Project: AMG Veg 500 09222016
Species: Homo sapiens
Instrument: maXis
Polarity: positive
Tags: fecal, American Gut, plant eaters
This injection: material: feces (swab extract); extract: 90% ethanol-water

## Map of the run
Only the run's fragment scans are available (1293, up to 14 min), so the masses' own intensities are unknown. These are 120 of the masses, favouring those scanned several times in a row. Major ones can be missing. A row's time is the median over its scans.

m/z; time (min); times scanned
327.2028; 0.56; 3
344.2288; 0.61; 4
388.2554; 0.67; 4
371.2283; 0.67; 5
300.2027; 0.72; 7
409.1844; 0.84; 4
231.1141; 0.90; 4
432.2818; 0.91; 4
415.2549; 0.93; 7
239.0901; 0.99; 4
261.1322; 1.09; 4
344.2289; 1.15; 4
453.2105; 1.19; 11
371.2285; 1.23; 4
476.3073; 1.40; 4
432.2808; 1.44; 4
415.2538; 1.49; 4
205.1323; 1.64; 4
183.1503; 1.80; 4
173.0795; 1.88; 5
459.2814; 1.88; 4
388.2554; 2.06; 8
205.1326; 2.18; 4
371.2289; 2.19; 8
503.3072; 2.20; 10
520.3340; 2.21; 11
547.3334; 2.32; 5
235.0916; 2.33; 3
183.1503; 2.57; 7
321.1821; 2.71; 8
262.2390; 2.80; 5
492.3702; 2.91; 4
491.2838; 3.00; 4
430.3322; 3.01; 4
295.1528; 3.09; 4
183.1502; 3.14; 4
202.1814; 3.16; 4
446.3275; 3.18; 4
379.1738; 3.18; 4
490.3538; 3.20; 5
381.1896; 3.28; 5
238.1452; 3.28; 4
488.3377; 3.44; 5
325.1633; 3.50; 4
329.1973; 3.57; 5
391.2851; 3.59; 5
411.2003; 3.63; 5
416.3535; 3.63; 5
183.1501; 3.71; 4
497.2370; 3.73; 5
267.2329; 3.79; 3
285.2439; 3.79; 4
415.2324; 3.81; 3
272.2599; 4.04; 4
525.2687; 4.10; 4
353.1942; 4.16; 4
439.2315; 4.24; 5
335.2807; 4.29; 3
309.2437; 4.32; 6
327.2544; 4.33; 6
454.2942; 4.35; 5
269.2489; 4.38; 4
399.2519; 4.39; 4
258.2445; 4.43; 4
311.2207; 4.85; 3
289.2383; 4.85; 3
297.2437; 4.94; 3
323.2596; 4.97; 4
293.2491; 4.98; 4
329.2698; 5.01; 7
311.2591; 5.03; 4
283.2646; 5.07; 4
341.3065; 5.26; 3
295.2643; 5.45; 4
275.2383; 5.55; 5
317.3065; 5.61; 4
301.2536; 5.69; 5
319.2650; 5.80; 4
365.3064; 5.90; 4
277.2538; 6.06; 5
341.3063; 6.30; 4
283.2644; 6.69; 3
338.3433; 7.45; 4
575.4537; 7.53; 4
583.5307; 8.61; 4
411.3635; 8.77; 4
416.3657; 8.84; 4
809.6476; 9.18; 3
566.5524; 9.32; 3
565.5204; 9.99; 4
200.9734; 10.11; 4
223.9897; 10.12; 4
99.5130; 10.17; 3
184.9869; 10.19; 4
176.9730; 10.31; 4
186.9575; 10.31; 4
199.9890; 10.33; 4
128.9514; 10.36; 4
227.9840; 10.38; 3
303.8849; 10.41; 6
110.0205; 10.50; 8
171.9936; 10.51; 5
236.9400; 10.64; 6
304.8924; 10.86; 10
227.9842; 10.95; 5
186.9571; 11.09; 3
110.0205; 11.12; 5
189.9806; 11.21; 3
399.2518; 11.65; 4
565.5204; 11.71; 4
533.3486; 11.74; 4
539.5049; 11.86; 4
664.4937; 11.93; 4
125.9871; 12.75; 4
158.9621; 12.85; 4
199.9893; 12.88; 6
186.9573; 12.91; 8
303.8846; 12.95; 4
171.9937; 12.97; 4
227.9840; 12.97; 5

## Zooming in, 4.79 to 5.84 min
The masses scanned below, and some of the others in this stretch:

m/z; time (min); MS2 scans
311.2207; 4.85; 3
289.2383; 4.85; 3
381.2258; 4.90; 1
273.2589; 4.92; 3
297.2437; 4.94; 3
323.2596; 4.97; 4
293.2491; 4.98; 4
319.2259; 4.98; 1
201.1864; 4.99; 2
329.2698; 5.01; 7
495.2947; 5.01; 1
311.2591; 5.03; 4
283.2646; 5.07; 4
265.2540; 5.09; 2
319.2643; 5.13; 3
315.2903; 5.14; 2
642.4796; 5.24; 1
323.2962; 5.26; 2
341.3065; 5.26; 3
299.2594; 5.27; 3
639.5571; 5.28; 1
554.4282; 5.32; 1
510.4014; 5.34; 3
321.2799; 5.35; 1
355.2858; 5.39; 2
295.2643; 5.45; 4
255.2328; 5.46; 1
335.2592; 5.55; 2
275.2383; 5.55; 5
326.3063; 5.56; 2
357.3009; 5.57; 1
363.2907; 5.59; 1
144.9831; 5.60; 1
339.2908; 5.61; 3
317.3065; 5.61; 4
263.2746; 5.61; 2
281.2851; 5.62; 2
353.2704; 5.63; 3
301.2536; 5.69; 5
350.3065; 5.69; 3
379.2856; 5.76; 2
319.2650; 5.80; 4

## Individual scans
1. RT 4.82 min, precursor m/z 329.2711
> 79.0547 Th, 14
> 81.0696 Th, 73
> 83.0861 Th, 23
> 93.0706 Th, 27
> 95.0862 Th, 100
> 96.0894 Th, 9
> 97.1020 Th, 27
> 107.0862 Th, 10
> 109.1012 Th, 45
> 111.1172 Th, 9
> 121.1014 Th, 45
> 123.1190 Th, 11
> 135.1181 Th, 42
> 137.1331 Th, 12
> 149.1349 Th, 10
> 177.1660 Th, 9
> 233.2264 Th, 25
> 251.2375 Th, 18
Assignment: Tentatively Avocadene 1-acetate, C=CCCCCCCCCCCCC(O)CC(O)COC(C)=O or a related isomer (C19H36O4, [M+H]+). Estimated probability 0.66. Likely class: Fatty Acyls.
Annotated peaks: 79.0547 = C6H7+ | 81.0696 = C6H9+ | 83.0861 = C6H11+ | 93.0706 = C7H9+ | 95.0862 = C7H11+ | 97.1020 = C7H13+ | 107.0862 = C8H11+ | 109.1012 = C8H13+ | 111.1172 = C8H15+ | 121.1014 = C9H13+ | 135.1181 = C10H15+ | 137.1331 = C10H17+ | 233.2264 = C17H29+ | 251.2375 = C17H31O+

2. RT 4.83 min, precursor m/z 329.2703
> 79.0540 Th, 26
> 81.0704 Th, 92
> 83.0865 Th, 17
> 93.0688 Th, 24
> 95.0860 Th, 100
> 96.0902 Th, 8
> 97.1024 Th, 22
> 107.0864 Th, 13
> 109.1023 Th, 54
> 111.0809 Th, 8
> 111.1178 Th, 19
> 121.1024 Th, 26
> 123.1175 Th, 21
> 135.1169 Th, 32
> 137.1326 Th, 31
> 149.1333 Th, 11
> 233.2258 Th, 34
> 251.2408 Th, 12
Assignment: Tentatively Avocadene 1-acetate, C=CCCCCCCCCCCCC(O)CC(O)COC(C)=O or a related isomer (C19H36O4, [M+H]+). Estimated probability 0.66. Likely class: Fatty Acyls.
Annotated peaks: 79.0540 = C6H7+ | 81.0704 = C6H9+ | 83.0865 = C6H11+ | 95.0860 = C7H11+ | 97.1024 = C7H13+ | 107.0864 = C8H11+ | 109.1023 = C8H13+ | 111.0809 = C7H11O+ | 111.1178 = C8H15+ | 121.1024 = C9H13+ | 123.1175 = C9H15+ | 135.1169 = C10H15+ | 137.1326 = C10H17+ | 149.1333 = C11H17+

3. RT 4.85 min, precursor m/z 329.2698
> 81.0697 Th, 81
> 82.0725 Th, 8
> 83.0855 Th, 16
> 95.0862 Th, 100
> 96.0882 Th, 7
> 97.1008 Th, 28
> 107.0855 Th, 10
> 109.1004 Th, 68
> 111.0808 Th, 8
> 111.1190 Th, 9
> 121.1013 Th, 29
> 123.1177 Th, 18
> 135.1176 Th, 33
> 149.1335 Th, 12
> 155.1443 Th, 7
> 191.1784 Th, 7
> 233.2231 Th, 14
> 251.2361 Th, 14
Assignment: Tentatively Avocadene 1-acetate, C=CCCCCCCCCCCCC(O)CC(O)COC(C)=O or a related isomer (C19H36O4, [M+H]+). Estimated probability 0.65. Likely class: Fatty Acyls.
Annotated peaks: 81.0697 = C6H9+ | 83.0855 = C6H11+ | 95.0862 = C7H11+ | 97.1008 = C7H13+ | 107.0855 = C8H11+ | 111.0808 = C7H11O+ | 121.1013 = C9H13+ | 123.1177 = C9H15+ | 135.1176 = C10H15+ | 149.1335 = C11H17+ | 155.1443 = C10H19O+

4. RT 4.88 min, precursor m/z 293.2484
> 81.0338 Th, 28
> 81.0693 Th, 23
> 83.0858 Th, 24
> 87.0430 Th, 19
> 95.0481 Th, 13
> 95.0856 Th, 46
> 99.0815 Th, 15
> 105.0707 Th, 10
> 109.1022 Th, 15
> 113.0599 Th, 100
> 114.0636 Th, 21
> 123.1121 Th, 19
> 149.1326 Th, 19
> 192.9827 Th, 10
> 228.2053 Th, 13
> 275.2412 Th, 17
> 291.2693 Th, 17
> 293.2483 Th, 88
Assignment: Appears at about the same time as scan 1, and the two masses fit one molecule, C19H36O4, as [M+H]+ there and [M+H-2H2O]+ here. The ion is then C19H33O2+.
Annotated peaks: 81.0338 = C5H5O+ | 81.0693 = C6H9+ | 83.0858 = C6H11+ | 95.0856 = C7H11+ | 99.0815 = C6H11O+ | 105.0707 = C8H9+ | 109.1022 = C8H13+ | 113.0599 = C6H9O2+ | 149.1326 = C11H17+ | 293.2483 = precursor

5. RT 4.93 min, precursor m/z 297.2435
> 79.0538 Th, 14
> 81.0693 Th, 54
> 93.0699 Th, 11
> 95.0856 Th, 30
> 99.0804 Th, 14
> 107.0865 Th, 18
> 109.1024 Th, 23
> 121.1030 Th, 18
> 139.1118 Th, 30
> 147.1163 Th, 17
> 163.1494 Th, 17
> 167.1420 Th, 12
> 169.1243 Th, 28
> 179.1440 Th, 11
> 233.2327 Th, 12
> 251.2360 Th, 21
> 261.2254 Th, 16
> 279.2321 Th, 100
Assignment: Composition C18H33O3+; not identified further. Estimated probability 1.00.
Annotated peaks: 79.0538 = C6H7+ | 81.0693 = C6H9+ | 93.0699 = C7H9+ | 95.0856 = C7H11+ | 99.0804 = C6H11O+ | 107.0865 = C8H11+ | 109.1024 = C8H13+ | 139.1118 = C9H15O+ | 147.1163 = C11H15+ | 163.1494 = C12H19+ | 179.1440 = C12H19O+ | 279.2321 = C18H31O2+

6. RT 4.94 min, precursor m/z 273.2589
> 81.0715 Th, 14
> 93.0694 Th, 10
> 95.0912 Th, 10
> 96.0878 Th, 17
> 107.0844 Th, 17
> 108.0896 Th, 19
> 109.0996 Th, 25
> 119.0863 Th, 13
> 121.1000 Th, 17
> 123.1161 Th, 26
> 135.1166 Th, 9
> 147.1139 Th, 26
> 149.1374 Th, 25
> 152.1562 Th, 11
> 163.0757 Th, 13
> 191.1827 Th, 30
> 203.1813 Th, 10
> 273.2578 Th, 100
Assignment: Composition C20H33+; not identified further.

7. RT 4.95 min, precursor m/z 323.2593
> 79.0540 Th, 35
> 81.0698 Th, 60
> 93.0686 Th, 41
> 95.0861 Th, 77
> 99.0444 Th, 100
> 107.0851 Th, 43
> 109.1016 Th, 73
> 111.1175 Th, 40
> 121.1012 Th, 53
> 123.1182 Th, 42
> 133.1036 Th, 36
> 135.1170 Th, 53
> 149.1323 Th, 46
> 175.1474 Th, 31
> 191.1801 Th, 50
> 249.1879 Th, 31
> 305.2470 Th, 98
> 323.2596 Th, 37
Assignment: Composition C20H35O3+; not identified further. Estimated probability 0.98.
Annotated peaks: 79.0540 = C6H7+ | 81.0698 = C6H9+ | 95.0861 = C7H11+ | 99.0444 = C5H7O2+ | 107.0851 = C8H11+ | 109.1016 = C8H13+ | 111.1175 = C8H15+ | 121.1012 = C9H13+ | 135.1170 = C10H15+ | 149.1323 = C11H17+ | 191.1801 = C14H23+ | 305.2470 = C20H33O2+ | 323.2596 = precursor

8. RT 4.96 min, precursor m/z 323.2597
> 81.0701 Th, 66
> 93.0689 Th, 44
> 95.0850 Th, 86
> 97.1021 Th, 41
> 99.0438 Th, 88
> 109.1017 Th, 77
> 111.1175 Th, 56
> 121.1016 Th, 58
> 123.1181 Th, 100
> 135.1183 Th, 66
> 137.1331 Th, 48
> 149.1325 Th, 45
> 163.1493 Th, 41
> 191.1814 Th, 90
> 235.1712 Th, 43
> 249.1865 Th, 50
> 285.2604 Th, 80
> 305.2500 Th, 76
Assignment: C20H35O3+; most likely C20H34O3 as [M+H]+. No structure assigned. Estimated probability 0.80.
Annotated peaks: 81.0701 = C6H9+ | 95.0850 = C7H11+ | 97.1021 = C7H13+ | 99.0438 = C5H7O2+ | 109.1017 = C8H13+ | 111.1175 = C8H15+ | 121.1016 = C9H13+ | 123.1181 = C9H15+ | 137.1331 = C10H17+ | 149.1325 = C11H17+ | 163.1493 = C12H19+ | 249.1865 = C16H25O2+

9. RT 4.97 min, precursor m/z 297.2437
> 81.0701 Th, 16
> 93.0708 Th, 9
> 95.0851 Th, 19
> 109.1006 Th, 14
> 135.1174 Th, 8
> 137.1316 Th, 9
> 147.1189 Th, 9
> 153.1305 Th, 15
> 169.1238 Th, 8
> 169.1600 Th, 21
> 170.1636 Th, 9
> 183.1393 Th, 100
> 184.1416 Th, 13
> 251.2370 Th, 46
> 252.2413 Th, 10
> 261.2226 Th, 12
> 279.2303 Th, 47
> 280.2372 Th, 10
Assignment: C18H33O3+; most likely C18H32O3 as [M+H]+. No structure assigned. Estimated probability 0.82.
Annotated peaks: 81.0701 = C6H9+ | 93.0708 = C7H9+ | 95.0851 = C7H11+ | 109.1006 = C8H13+ | 135.1174 = C10H15+ | 169.1600 = C11H21O+ | 183.1393 = C11H19O2+ | 251.2370 = C17H31O+ | 261.2226 = C18H29O+

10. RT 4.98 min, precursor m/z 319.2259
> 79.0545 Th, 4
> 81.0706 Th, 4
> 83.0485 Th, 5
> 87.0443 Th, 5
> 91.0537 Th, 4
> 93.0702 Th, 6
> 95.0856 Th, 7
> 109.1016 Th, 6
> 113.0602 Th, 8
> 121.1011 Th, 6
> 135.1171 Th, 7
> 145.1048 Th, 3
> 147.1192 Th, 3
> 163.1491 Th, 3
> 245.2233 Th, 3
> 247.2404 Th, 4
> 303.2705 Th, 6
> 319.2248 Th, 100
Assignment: Appears at about the same time as scan 9, and the two masses fit one molecule, C18H32O3, as [M+H]+ there and [M+Na]+ here. The ion is then C18H32NaO3+.
Annotated peaks: 79.0545 = C6H7+ | 81.0706 = C6H9+ | 83.0485 = C5H7O+ | 87.0443 = C4H7O2+ | 91.0537 = C7H7+ | 93.0702 = C7H9+ | 95.0856 = C7H11+ | 109.1016 = C8H13+ | 113.0602 = C6H9O2+ | 121.1011 = C9H13+ | 135.1171 = C10H15+ | 163.1491 = C12H19+ | 319.2248 = precursor

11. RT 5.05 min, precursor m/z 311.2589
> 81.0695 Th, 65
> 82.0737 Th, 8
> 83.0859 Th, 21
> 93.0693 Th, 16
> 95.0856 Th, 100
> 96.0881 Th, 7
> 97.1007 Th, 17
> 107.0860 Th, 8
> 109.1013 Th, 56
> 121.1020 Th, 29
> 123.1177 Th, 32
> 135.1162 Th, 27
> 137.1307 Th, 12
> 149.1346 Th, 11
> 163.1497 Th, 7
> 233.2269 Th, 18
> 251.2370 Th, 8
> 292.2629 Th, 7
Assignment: This mass peaks at the same time as that of scan 1, and the two masses fit one molecule, C19H36O4, as [M+H]+ there and [M+H-H2O]+ here. So this ion is probably C19H35O3+.
Annotated peaks: 81.0695 = C6H9+ | 83.0859 = C6H11+ | 93.0693 = C7H9+ | 95.0856 = C7H11+ | 97.1007 = C7H13+ | 107.0860 = C8H11+ | 109.1013 = C8H13+ | 121.1020 = C9H13+ | 123.1177 = C9H15+ | 135.1162 = C10H15+ | 233.2269 = C17H29+ | 251.2370 = C17H31O+

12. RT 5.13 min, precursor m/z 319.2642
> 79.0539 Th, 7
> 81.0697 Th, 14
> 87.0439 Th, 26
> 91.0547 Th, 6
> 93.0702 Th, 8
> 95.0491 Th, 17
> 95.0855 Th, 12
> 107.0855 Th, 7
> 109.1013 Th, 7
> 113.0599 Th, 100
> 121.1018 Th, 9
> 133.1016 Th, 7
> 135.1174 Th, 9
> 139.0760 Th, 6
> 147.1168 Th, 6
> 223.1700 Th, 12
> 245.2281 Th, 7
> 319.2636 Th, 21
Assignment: Composition C21H35O2+; not identified further. Estimated probability 1.00.
Annotated peaks: 79.0539 = C6H7+ | 81.0697 = C6H9+ | 87.0439 = C4H7O2+ | 91.0547 = C7H7+ | 93.0702 = C7H9+ | 95.0491 = C6H7O+ | 95.0855 = C7H11+ | 107.0855 = C8H11+ | 109.1013 = C8H13+ | 113.0599 = C6H9O2+ | 121.1018 = C9H13+ | 133.1016 = C10H13+ | 135.1174 = C10H15+ | 139.0760 = C8H11O2+ | 147.1168 = C11H15+ | 223.1700 = C14H23O2+ | 319.2636 = precursor

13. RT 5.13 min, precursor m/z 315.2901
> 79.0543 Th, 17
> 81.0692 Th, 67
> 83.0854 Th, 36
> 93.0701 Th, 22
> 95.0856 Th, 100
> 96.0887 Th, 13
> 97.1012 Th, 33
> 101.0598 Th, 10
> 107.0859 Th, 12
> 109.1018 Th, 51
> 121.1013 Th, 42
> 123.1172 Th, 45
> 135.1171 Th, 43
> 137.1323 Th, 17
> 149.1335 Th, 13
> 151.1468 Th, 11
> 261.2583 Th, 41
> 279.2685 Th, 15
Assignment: C19H39O3+; most likely C19H38O3 as [M+H]+. No structure assigned. Estimated probability 0.93.
Annotated peaks: 79.0543 = C6H7+ | 81.0692 = C6H9+ | 83.0854 = C6H11+ | 93.0701 = C7H9+ | 95.0856 = C7H11+ | 97.1012 = C7H13+ | 101.0598 = C5H9O2+ | 107.0859 = C8H11+ | 109.1018 = C8H13+ | 121.1013 = C9H13+ | 123.1172 = C9H15+ | 135.1171 = C10H15+ | 137.1323 = C10H17+ | 149.1335 = C11H17+ | 261.2583 = C19H33+ | 279.2685 = C19H35O+

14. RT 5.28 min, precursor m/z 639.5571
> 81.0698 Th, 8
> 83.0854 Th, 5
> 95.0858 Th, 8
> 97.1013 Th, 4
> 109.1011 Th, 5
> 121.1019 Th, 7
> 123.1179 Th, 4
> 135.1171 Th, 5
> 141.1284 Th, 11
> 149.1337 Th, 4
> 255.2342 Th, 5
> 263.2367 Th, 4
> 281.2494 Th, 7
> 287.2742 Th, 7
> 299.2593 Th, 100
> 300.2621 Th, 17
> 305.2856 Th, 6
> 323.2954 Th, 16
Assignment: Formula candidates: C39H75O6+, score 0.82. The first would be C39H74O6 as [M+H]+. Assuming C39H75O6+: fragments: 323.2954 C21H39O2+, 305.2856 C21H37O+, 299.2593 C18H35O3+, 287.2742 C21H35+, 281.2494 C18H33O2+, 141.1284 C9H17O+, 135.1171 C10H15+, 123.1179 C9H15+, 121.1019 C9H13+, 109.1011 C8H13+, 97.1013 C7H13+, 95.0858 C7H11+, 83.0854 C6H11+, 81.0698 C6H9+.

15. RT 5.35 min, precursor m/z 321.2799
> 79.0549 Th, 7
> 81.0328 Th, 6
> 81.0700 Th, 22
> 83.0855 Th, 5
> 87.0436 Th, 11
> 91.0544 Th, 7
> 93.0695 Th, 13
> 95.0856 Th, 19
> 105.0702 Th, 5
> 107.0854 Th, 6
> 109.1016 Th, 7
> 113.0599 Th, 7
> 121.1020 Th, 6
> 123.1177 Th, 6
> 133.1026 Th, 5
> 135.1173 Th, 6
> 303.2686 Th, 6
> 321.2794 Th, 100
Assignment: Tentatively the lipid FA 21:3 (C21H36O2, [M+H]+). Estimated probability 0.57.
Annotated peaks: 79.0549 = C6H7+ | 81.0328 = C5H5O+ | 81.0700 = C6H9+ | 83.0855 = C6H11+ | 87.0436 = C4H7O2+ | 91.0544 = C7H7+ | 93.0695 = C7H9+ | 95.0856 = C7H11+ | 105.0702 = C8H9+ | 107.0854 = C8H11+ | 109.1016 = C8H13+ | 113.0599 = C6H9O2+ | 121.1020 = C9H13+ | 123.1177 = C9H15+ | 135.1173 = C10H15+ | 303.2686 = C21H35O+ | 321.2794 = precursor

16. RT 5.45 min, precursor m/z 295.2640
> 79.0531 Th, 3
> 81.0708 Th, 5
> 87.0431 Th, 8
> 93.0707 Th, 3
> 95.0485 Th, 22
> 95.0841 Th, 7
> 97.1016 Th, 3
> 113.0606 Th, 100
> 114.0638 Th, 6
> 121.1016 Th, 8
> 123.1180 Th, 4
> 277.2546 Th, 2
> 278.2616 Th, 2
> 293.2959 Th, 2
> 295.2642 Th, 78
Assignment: Ion formula probably C19H35O2+. This spectrum alone may not be enough to confirm it. Estimated probability 0.64.
Annotated peaks: 81.0708 = C6H9+ | 95.0485 = C6H7O+ | 113.0606 = C6H9O2+ | 121.1016 = C9H13+ | 295.2642 = precursor

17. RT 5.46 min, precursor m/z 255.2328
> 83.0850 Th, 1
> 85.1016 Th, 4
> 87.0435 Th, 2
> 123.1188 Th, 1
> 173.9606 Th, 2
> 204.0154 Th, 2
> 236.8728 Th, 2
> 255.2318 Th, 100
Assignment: C16H31O2+; most likely C16H30O2 as [M+H]+. No structure assigned. Estimated probability 0.74.
Ranked candidates for C16H30O2 [M+H]+: Dodecyl methacrylate, C=C(C)C(=O)OCCCCCCCCCCCC 44% | 9E-Tetradecenyl acetate, CCCCC=CCCCCCCCCOC(C)=O 10% | 8Z-Tetradecenyl acetate, CCCCCC=CCCCCCCCOC(C)=O 7% | not listed 39%
Annotated peaks: 83.0850 = C6H11+ | 85.1016 = C6H13+ | 87.0435 = C4H7O2+ | 255.2318 = precursor

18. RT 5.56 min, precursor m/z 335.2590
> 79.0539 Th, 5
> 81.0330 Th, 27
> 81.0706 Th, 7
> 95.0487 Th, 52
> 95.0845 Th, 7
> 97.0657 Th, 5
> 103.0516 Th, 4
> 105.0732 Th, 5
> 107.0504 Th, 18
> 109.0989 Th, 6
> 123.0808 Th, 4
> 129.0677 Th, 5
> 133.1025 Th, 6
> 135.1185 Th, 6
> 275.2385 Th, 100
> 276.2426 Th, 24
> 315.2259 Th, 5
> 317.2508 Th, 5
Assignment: Ion formula probably C21H35O3+. This scan alone may not settle the call. Estimated probability 0.79.
Ranked candidates for C21H34O3 [M+H]+: COC(=O)C1(C)CCCC2(C)C3CCC4(C)CCOC4C3CCC12 7% | COC(=O)C1(C)CCCC2(C)C3CC4OCCC4C(C)C3CCC12 5% | not listed 88%
Annotated peaks: 79.0539 = C6H7+ | 81.0330 = C5H5O+ | 81.0706 = C6H9+ | 95.0487 = C6H7O+ | 97.0657 = C6H9O+ | 133.1025 = C10H13+ | 275.2385 = C19H31O+

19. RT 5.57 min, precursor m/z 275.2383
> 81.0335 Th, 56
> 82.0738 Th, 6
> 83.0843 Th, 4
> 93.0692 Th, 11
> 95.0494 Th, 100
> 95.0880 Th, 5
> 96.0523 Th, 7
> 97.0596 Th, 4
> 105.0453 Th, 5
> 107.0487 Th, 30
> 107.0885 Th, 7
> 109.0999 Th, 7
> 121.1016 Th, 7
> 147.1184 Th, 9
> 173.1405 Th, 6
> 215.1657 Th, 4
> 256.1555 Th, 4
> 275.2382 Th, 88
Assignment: Composition C19H31O+; not identified further. This scan alone may not settle the call. Estimated probability 0.97.
Annotated peaks: 81.0335 = C5H5O+ | 93.0692 = C7H9+ | 95.0494 = C6H7O+ | 107.0487 = C7H7O+ | 121.1016 = C9H13+ | 275.2382 = precursor

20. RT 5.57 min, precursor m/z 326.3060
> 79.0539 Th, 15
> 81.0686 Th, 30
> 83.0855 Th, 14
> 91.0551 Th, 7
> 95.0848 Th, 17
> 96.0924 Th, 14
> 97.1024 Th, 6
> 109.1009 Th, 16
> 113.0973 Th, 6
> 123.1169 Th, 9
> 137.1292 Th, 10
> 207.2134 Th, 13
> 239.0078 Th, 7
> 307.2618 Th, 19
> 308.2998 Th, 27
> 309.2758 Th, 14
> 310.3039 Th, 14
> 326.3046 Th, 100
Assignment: Composition C20H40NO2+; not identified further.

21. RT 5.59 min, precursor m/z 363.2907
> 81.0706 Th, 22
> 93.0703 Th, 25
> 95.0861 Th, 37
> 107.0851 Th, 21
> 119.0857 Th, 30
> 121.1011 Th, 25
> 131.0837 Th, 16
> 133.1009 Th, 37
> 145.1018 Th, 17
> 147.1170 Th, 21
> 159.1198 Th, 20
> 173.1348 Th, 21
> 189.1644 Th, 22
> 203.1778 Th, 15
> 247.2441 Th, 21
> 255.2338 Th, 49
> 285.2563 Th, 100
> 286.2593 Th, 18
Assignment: Composition C23H39O3+; not identified further.

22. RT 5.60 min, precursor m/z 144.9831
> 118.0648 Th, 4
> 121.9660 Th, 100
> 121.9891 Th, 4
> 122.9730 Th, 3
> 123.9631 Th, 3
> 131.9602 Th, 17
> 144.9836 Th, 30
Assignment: Likely inorganic or metal-containing ion. Estimated probability 0.80.

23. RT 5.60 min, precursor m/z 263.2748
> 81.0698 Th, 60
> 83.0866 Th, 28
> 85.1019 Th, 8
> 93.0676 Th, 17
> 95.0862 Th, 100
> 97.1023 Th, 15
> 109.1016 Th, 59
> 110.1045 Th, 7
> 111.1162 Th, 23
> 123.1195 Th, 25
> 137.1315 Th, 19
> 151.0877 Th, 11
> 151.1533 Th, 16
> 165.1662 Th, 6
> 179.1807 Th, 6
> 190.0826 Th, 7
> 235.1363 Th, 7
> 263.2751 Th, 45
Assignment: Ion formula probably C19H35+. This ion alone may not settle the call. Estimated probability 0.85.
Annotated peaks: 81.0698 = C6H9+ | 83.0866 = C6H11+ | 85.1019 = C6H13+ | 95.0862 = C7H11+ | 97.1023 = C7H13+ | 109.1016 = C8H13+ | 111.1162 = C8H15+ | 179.1807 = C13H23+ | 263.2751 = precursor

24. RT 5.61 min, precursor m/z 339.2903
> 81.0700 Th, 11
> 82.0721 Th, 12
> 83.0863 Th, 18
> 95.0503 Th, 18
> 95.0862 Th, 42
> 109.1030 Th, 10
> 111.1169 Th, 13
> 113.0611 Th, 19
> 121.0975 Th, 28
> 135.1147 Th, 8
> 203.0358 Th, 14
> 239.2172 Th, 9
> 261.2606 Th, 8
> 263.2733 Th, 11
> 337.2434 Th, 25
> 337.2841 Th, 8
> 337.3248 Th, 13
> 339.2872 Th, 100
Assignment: Fragments with one fitting formula: 121.0975 C4H13N2O2+, 111.1169 C8H15+, 95.0862 C7H11+, 83.0863 C6H11+, 81.0700 C6H9+.

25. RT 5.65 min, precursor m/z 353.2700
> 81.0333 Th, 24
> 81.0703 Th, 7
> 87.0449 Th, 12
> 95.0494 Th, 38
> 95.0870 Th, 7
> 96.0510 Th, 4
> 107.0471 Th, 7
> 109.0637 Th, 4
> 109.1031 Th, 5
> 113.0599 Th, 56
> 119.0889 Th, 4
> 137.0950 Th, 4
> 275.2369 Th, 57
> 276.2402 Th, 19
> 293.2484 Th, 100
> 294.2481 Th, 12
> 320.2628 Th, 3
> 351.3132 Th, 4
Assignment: Ion formula probably C21H37O4+. Estimated probability 0.66.
Ranked candidates for C21H36O4 [M+H]+: Persenone C, CCC=CCCCCCCCCCC=CC(=O)CC(O)COC(C)=O 39% | not listed 61%
Annotated peaks: 81.0333 = C5H5O+ | 81.0703 = C6H9+ | 87.0449 = C4H7O2+ | 95.0494 = C6H7O+ | 113.0599 = C6H9O2+ | 275.2369 = C19H31O+ | 293.2484 = C19H33O2+

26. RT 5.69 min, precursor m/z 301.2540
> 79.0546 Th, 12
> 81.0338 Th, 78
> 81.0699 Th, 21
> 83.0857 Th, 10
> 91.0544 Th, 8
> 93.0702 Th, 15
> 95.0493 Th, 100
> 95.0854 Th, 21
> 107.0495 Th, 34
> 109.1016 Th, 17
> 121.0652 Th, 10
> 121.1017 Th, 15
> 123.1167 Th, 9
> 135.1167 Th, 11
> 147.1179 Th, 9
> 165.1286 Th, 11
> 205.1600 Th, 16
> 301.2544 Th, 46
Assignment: Composition C21H33O+; not identified further. Estimated probability 0.99.
Annotated peaks: 79.0546 = C6H7+ | 81.0338 = C5H5O+ | 81.0699 = C6H9+ | 83.0857 = C6H11+ | 91.0544 = C7H7+ | 93.0702 = C7H9+ | 95.0493 = C6H7O+ | 95.0854 = C7H11+ | 107.0495 = C7H7O+ | 109.1016 = C8H13+ | 121.0652 = C8H9O+ | 121.1017 = C9H13+ | 123.1167 = C9H15+ | 135.1167 = C10H15+ | 147.1179 = C11H15+ | 165.1286 = C11H17O+ | 205.1600 = C14H21O+ | 301.2544 = precursor

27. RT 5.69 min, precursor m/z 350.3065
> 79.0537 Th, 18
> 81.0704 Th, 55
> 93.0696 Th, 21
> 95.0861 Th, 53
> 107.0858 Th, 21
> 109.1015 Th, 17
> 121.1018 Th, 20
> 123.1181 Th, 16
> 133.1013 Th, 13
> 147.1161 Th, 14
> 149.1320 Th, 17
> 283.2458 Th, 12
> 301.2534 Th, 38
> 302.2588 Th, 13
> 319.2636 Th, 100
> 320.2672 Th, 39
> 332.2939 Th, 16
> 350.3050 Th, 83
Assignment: Composition C22H40NO2+; not identified further. Estimated probability 1.00.
Annotated peaks: 79.0537 = C6H7+ | 81.0704 = C6H9+ | 93.0696 = C7H9+ | 95.0861 = C7H11+ | 107.0858 = C8H11+ | 109.1015 = C8H13+ | 121.1018 = C9H13+ | 123.1181 = C9H15+ | 133.1013 = C10H13+ | 149.1320 = C11H17+ | 301.2534 = C21H33O+ | 319.2636 = C21H35O2+ | 350.3050 = precursor

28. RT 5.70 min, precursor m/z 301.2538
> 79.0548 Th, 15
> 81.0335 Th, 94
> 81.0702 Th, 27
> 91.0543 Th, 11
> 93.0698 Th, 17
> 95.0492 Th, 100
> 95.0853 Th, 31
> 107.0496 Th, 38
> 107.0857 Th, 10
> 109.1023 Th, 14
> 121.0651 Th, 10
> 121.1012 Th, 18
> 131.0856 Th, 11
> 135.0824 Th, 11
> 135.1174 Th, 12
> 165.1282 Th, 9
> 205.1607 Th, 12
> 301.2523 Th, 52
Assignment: Composition C21H33O+; not identified further. Estimated probability 0.99.
Annotated peaks: 79.0548 = C6H7+ | 81.0335 = C5H5O+ | 81.0702 = C6H9+ | 91.0543 = C7H7+ | 93.0698 = C7H9+ | 95.0492 = C6H7O+ | 95.0853 = C7H11+ | 107.0496 = C7H7O+ | 107.0857 = C8H11+ | 109.1023 = C8H13+ | 121.0651 = C8H9O+ | 121.1012 = C9H13+ | 131.0856 = C10H11+ | 135.1174 = C10H15+ | 165.1282 = C11H17O+ | 301.2523 = precursor

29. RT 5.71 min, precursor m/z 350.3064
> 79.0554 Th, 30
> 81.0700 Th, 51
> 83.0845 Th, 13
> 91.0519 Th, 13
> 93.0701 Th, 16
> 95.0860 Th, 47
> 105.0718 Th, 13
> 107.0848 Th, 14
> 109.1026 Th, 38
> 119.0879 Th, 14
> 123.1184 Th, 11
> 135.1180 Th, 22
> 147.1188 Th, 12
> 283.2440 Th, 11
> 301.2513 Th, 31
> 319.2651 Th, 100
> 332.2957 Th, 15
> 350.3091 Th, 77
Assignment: Neutral losses: H2O to 332.2957, CH5N to 319.2651. Formula candidates: C22H40NO2+, score 0.79. The first would be C22H39NO2 as [M+H]+. Assuming C22H40NO2+: peaks explained: 332.2957 C22H38NO+, 319.2651 C21H35O2+, 283.2440 C21H31+, 135.1180 C10H15+, 95.0860 C7H11+, 93.0701 C7H9+, 81.0700 C6H9+, 79.0554 C6H7+.

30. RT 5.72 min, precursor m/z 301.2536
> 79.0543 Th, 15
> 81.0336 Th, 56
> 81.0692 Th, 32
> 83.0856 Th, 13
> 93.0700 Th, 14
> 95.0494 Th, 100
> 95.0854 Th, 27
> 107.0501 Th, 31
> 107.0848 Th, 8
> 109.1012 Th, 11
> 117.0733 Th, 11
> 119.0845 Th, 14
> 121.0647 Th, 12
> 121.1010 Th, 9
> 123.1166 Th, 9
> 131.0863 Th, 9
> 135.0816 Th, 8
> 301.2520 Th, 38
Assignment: Composition C21H33O+; not identified further. Estimated probability 0.99.
Ranked candidates: 2-[(1E,8Z,11Z)-heptadeca-1,8,11-trienyl]furan, CCCCCC=CCC=CCCCCCC=Cc1ccco1 as [M+H]+ 44% | 1,4-Epoxy-16-hydroxyheneicos-1,3,12,14-tetraene, CCCCCC(O)C=CC=CCCCCCCCc1ccco1 as [M+H-H2O]+ 9% | not listed 47%
Annotated peaks: 79.0543 = C6H7+ | 81.0336 = C5H5O+ | 81.0692 = C6H9+ | 83.0856 = C6H11+ | 93.0700 = C7H9+ | 95.0494 = C6H7O+ | 95.0854 = C7H11+ | 107.0501 = C7H7O+ | 109.1012 = C8H13+ | 121.0647 = C8H9O+ | 121.1010 = C9H13+ | 123.1166 = C9H15+ | 131.0863 = C10H11+ | 135.0816 = C9H11O+ | 301.2520 = precursor

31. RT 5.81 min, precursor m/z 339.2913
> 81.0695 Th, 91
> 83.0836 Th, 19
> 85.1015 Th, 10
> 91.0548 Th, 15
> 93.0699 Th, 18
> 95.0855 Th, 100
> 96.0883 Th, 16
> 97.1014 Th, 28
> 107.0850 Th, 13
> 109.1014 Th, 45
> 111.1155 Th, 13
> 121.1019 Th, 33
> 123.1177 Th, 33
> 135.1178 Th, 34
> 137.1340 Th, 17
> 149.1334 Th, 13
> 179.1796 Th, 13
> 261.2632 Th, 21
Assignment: Composition C21H39O3+; not identified further. Estimated probability 1.00. Likely class: Glycerolipids.
Annotated peaks: 81.0695 = C6H9+ | 85.1015 = C6H13+ | 91.0548 = C7H7+ | 93.0699 = C7H9+ | 95.0855 = C7H11+ | 97.1014 = C7H13+ | 107.0850 = C8H11+ | 109.1014 = C8H13+ | 121.1019 = C9H13+ | 123.1177 = C9H15+ | 135.1178 = C10H15+ | 149.1334 = C11H17+ | 179.1796 = C13H23+

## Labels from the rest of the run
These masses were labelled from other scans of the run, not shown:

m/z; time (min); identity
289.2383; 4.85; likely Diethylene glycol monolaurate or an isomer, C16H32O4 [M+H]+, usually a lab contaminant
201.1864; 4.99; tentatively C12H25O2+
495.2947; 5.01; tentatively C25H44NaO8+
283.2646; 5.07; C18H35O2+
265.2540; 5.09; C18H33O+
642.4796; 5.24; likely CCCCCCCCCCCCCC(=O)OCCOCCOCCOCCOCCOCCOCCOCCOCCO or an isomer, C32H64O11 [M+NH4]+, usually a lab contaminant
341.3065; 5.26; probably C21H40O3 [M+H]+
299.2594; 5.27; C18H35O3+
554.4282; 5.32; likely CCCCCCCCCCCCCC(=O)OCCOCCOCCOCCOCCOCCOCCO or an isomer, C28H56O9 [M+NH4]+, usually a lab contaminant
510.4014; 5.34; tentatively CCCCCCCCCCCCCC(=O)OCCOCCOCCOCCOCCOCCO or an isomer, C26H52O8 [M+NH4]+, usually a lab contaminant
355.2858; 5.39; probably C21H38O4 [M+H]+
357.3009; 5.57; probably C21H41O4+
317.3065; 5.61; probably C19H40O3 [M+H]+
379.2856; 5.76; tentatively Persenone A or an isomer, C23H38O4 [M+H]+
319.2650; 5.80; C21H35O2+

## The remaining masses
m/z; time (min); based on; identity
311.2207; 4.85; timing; probably [M+Na]+ of the molecule that gives 289.2383 (likely Diethylene glycol monolaurate or an isomer), usually a lab contaminant
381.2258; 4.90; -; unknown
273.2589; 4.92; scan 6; probably C20H33+
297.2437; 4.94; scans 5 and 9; probably C18H32O3 [M+H]+
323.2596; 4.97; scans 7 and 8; probably C20H34O3 [M+H]+
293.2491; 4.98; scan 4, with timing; probably [M+H-2H2O]+ of the molecule that gives 329.2698 (tentatively Avocadene 1-acetate or an isomer)
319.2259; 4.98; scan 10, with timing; probably [M+Na]+ of the molecule that gives 297.2437 (C18H32O3)
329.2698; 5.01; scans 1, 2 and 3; tentatively Avocadene 1-acetate or an isomer, C19H36O4 [M+H]+
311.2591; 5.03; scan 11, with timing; probably [M+H-H2O]+ of the molecule that gives 329.2698 (tentatively Avocadene 1-acetate or an isomer)
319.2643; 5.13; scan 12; C21H35O2+
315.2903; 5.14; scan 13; probably C19H38O3 [M+H]+
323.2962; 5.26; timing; probably [M+H-H2O]+ of the molecule that gives 341.3065 (C21H40O3)
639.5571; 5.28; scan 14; unknown
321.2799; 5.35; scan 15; tentatively FA 21:3, C21H36O2 [M+H]+
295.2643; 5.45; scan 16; tentatively C19H35O2+
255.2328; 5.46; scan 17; probably C16H30O2 [M+H]+
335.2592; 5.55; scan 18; tentatively C21H35O3+
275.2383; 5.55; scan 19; probably C19H31O+
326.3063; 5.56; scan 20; probably C20H40NO2+
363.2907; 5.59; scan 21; probably C23H39O3+
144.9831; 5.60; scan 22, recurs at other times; probably an inorganic or metal-containing ion (perhaps background, or a peak's tail)
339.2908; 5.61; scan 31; C21H39O3+
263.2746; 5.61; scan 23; tentatively C19H35+
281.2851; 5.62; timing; probably [M+H-2H2O]+ of the molecule that gives 317.3065 (C19H40O3)
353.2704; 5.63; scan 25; tentatively C21H37O4+
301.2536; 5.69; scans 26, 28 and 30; C21H33O+
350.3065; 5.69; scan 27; C22H40NO2+

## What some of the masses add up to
- At 4.85 min, 2 masses probably come from one molecule, likely Diethylene glycol monolaurate or an isomer (C16H32O4), usually a lab contaminant: 289.2383 [M+H]+ and 311.2207 [M+Na]+.
- At 4.94 min, 2 masses probably come from one molecule, C18H32O3: 297.2437 [M+H]+ and 319.2259 [M+Na]+.
- At 5.01 min, 3 masses probably come from one molecule, tentatively Avocadene 1-acetate or an isomer (C19H36O4): 329.2698 [M+H]+, 311.2591 [M+H-H2O]+ and 293.2491 [M+H-2H2O]+.
- At 5.26 min, 2 masses probably come from one molecule, C21H40O3: 341.3065 [M+H]+ and 323.2962 [M+H-H2O]+.
- At 5.61 min, 2 masses probably come from one molecule, C19H40O3: 317.3065 [M+H]+ and 281.2851 [M+H-2H2O]+.